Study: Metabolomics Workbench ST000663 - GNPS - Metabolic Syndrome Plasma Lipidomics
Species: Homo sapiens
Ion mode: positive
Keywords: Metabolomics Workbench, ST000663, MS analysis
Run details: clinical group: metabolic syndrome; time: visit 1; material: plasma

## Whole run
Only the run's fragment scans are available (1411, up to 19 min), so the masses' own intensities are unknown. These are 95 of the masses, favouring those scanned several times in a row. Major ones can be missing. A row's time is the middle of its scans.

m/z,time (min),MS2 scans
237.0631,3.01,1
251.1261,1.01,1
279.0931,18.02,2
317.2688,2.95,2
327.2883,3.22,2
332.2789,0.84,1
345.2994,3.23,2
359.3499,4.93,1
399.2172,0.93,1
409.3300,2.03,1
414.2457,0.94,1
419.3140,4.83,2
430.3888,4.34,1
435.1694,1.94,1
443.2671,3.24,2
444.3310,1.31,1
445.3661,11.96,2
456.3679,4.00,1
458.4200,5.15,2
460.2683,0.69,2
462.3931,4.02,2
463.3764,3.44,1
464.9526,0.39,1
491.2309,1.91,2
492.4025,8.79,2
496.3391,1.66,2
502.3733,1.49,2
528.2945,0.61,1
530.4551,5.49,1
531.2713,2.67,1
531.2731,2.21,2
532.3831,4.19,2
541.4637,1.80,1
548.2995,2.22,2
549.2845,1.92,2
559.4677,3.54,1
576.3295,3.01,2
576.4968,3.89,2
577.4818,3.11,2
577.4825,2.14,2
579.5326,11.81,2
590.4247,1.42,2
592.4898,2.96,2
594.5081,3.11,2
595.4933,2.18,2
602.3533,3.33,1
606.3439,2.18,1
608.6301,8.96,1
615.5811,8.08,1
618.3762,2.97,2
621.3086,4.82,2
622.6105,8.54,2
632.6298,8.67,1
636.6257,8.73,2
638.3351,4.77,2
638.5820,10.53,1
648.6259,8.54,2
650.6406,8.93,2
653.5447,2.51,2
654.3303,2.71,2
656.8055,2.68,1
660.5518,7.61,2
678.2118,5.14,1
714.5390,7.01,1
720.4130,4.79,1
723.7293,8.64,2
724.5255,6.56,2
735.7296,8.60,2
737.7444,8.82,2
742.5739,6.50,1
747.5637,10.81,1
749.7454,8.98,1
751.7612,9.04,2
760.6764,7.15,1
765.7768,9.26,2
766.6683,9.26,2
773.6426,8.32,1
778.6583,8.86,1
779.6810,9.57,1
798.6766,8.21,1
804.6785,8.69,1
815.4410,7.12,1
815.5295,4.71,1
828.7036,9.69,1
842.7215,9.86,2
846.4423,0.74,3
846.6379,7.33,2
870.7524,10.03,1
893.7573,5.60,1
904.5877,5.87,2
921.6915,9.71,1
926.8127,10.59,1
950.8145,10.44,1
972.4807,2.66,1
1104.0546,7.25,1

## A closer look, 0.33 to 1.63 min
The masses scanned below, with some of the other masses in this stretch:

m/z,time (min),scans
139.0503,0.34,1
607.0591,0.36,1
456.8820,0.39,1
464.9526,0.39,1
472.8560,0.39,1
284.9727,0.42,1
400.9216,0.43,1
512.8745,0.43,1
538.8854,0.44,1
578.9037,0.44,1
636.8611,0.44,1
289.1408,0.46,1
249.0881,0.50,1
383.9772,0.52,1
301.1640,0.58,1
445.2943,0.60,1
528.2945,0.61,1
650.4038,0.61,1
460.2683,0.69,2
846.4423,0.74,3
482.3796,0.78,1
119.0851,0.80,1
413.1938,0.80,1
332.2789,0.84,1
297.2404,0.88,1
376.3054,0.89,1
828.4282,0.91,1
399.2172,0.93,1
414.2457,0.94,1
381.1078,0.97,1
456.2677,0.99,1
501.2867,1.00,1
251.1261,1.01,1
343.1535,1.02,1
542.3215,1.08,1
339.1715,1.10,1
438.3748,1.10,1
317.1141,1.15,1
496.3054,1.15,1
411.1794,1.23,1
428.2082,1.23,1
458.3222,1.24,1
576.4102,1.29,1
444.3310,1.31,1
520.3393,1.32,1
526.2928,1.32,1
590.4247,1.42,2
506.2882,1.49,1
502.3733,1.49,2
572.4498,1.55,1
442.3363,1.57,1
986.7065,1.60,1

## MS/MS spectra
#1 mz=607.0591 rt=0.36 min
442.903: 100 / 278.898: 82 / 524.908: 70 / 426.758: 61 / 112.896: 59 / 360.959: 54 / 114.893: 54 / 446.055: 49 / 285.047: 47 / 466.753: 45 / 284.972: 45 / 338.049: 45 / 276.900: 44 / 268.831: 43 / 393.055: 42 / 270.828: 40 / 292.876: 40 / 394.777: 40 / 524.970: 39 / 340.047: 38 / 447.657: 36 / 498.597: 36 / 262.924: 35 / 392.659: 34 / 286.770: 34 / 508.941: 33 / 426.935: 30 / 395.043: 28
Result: Reads as inorganic or metal-containing ion. This scan alone may not settle the call. Estimated probability 0.78.

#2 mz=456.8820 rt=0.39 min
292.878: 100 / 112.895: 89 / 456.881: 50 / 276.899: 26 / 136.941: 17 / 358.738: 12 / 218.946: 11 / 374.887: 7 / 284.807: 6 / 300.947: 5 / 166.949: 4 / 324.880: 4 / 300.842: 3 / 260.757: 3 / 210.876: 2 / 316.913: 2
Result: Reads as inorganic or metal-containing ion. Estimated probability 0.80.

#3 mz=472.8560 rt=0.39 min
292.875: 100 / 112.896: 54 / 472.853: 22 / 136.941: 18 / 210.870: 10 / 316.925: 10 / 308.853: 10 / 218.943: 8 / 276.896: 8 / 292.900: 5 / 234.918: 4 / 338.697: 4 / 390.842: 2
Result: Reads as inorganic or metal-containing ion. Estimated probability 0.80.

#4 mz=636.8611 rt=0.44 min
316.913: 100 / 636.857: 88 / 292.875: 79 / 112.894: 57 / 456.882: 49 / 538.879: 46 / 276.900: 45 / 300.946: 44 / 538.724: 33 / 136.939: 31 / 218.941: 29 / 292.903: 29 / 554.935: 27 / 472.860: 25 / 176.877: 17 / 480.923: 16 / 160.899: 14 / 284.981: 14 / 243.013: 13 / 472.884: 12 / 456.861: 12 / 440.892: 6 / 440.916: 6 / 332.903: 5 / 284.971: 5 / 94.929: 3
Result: Reads as inorganic or metal-containing ion. This scan alone may not settle the call. Estimated probability 0.78.

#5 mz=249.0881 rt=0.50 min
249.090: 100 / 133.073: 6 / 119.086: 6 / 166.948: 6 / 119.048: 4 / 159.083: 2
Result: Ion formula probably C12H18KO3+. Another ion of the same compound would help confirm this.

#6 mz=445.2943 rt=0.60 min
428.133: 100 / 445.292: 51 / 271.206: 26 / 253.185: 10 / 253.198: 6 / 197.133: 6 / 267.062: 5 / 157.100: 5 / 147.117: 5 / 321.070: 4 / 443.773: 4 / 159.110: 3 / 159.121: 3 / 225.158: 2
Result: The ion is C27H41O5+. This scan alone may not settle the call.

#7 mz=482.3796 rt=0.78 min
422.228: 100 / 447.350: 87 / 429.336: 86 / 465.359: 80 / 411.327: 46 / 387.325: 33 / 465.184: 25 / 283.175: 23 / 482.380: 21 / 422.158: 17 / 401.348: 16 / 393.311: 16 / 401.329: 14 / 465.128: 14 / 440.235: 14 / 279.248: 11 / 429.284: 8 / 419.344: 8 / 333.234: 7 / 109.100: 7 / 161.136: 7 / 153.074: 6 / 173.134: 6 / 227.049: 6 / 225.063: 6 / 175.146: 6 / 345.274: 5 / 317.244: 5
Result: Ion formula probably C28H52NO5+. This scan alone may not settle the call. Estimated probability 0.73.
Annotated peaks: 387.325 C26H43O2+; 401.329 C23H45O5+ loss of C5H7N; 411.327 C28H43O2+; 429.336 C28H45O3+ loss of 2 H2O + NH3; 447.350 C28H47O4+ loss of H2O + NH3; 465.359 C28H49O5+ loss of NH3; 482.380 C28H52NO5+ (precursor)

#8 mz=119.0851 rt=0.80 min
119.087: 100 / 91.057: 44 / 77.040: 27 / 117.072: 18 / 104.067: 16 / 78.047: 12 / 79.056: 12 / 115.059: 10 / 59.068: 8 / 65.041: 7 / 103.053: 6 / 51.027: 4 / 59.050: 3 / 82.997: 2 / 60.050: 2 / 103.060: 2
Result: Ion formula probably C9H11+. Possibly formed in the source.

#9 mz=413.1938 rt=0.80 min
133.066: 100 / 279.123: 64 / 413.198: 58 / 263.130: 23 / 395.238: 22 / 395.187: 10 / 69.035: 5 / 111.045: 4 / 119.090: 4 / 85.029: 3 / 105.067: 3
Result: C24H29O6+; most likely C24H28O6 as [M+H]+. No structure assigned. Estimated probability 0.89.
Annotated peaks: 69.035 C4H5O+; 111.045 C6H7O2+; 133.066 C9H9O+; 279.123 C15H19O5+; 395.187 C24H27O5+ loss of H2O; 413.198 C24H29O6+ (precursor)

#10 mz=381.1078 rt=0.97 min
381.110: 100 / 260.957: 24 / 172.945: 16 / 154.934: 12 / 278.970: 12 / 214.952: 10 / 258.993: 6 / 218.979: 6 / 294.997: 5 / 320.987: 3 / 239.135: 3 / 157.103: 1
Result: Ion formula probably C20H22KO5+. Another ion of the same compound would help confirm this.

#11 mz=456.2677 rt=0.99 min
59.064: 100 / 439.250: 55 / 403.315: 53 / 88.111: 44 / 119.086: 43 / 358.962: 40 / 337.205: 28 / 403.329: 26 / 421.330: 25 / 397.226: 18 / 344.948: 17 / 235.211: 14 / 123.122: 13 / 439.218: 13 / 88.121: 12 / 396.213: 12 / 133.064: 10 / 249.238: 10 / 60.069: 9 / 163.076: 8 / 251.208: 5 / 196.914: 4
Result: Fragments with one fitting formula: 119.086 C9H11+, 88.111 C5H14N+.

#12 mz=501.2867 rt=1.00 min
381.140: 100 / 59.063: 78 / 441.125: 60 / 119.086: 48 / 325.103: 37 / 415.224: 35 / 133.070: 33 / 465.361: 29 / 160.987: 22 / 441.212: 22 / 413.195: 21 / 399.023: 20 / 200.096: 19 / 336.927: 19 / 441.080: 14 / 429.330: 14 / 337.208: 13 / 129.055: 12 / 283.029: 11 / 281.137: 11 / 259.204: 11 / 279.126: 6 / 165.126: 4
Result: Fragments with one fitting formula: 129.055 C6H9O3+, 119.086 C9H11+.

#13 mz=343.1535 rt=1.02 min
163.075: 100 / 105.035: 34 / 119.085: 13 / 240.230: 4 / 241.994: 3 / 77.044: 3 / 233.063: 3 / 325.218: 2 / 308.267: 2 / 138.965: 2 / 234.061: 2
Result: Tentatively Di(propylene glycol) dibenzoate, CC(COCC(C)OC(=O)c1ccccc1)OC(=O)c1ccccc1 (C20H22O5, [M+H]+). Estimated probability 0.67.
Candidates for C20H22O5 [M+H]+, with the chance of each: Di(propylene glycol) dibenzoate, CC(COCC(C)OC(=O)c1ccccc1)OC(=O)c1ccccc1 0.67; 2-(2-benzoyloxypropoxy)propyl benzoate, CC(COC(=O)c1ccccc1)OCC(C)OC(=O)c1ccccc1 0.09; 3-(3-benzoyloxypropoxy)propyl benzoate, O=C(OCCCOCCCOC(=O)c1ccccc1)c1ccccc1 0.08; 2-(1-benzoyloxypropan-2-yloxy)propyl benzoate, CC(COC(=O)c1ccccc1)OC(C)COC(=O)c1ccccc1 0.08; other 0.08
Annotated peaks: 105.035 C7H5O+; 119.085 C9H11+; 163.075 C10H11O2+

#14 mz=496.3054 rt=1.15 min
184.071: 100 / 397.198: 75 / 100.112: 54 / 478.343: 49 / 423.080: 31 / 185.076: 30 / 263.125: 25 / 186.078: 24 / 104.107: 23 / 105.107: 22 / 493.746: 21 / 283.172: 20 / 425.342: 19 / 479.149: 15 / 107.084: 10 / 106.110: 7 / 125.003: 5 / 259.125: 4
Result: Fragments with one fitting formula: 104.107 C5H14NO+, 100.112 C6H14N+.

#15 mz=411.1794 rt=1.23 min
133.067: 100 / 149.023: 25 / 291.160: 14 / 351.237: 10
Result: Ion formula probably C24H27O6+. This scan alone may not settle the call. Much of the strong signal is not assigned to this ion.

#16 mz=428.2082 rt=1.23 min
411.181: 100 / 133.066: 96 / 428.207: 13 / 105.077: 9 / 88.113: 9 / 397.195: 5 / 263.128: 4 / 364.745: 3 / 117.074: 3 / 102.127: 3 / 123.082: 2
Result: Fragments with one fitting formula: 88.113 C5H14N+.

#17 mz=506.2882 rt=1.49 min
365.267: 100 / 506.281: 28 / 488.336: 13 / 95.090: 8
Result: Ion formula probably C24H45NO8P+. Estimated probability 0.72.
Annotated peaks: 365.267 C22H37O4+

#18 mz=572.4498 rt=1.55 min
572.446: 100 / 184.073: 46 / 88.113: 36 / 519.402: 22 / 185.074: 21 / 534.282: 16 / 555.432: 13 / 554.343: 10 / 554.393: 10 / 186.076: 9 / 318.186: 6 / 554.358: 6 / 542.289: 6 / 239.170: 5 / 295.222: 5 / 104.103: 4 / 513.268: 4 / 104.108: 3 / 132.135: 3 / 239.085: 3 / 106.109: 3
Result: Fragments with one fitting formula: 104.108 C5H14NO+, 88.113 C5H14N+.

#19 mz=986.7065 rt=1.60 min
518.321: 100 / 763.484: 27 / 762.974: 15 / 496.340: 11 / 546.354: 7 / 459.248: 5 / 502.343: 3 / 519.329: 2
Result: C54H100NO14+; most likely C27H48O7 as [2M+NH4]+. No structure assigned. Another ion of the same compound would help confirm this. Estimated probability 0.78.
Annotated peaks: 518.321 C22H48NO12+; 763.484 C39H71O14+

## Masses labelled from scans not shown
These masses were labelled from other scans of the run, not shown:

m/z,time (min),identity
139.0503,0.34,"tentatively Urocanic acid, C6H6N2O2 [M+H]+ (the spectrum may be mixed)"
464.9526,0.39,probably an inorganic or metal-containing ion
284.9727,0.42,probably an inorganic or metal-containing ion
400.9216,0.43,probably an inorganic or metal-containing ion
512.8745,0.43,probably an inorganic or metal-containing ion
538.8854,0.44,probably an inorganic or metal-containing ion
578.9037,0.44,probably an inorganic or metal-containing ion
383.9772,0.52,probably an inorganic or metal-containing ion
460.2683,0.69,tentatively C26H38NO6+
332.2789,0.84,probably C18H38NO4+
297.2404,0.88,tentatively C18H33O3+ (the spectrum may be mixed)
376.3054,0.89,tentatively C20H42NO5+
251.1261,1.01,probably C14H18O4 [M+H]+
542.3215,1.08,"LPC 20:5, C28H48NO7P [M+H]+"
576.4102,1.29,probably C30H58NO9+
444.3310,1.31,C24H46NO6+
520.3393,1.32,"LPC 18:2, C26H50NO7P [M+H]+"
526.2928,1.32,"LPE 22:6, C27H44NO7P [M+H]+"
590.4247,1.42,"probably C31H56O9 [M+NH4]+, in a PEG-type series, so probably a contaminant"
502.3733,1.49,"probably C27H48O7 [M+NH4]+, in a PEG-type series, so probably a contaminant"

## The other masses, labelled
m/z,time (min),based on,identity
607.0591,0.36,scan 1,probably an inorganic or metal-containing ion
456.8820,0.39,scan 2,probably an inorganic or metal-containing ion
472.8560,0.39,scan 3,probably an inorganic or metal-containing ion
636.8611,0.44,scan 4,probably an inorganic or metal-containing ion
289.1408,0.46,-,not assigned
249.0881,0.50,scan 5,tentatively C12H18KO3+
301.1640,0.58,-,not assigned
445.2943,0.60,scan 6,probably C27H41O5+
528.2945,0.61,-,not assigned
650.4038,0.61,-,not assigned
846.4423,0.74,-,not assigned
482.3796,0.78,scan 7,tentatively C28H52NO5+
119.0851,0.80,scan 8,tentatively C9H11+
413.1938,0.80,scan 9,probably C24H28O6 [M+H]+
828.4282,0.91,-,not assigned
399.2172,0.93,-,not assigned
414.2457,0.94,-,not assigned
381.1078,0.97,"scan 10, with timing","probably [M+K]+ of the molecule that gives 343.1535 (tentatively Di(propylene glycol) dibenzoate), usually a lab contaminant"
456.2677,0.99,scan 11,not assigned
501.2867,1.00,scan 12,not assigned
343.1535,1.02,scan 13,"tentatively Di(propylene glycol) dibenzoate, C20H22O5 [M+H]+, usually a lab contaminant"
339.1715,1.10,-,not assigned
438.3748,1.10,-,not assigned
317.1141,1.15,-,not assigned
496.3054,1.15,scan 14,not assigned
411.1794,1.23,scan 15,tentatively C24H27O6+ (the spectrum may be mixed)
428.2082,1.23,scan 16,not assigned
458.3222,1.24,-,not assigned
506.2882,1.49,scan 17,tentatively C24H45NO8P+
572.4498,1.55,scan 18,not assigned
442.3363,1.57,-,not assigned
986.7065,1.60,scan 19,probably C27H48O7 [2M+NH4]+

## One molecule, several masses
- At 1.02 min, 2 masses probably come from one molecule, tentatively Di(propylene glycol) dibenzoate (C20H22O5), usually a lab contaminant: 343.1535 [M+H]+ and 381.1078 [M+K]+.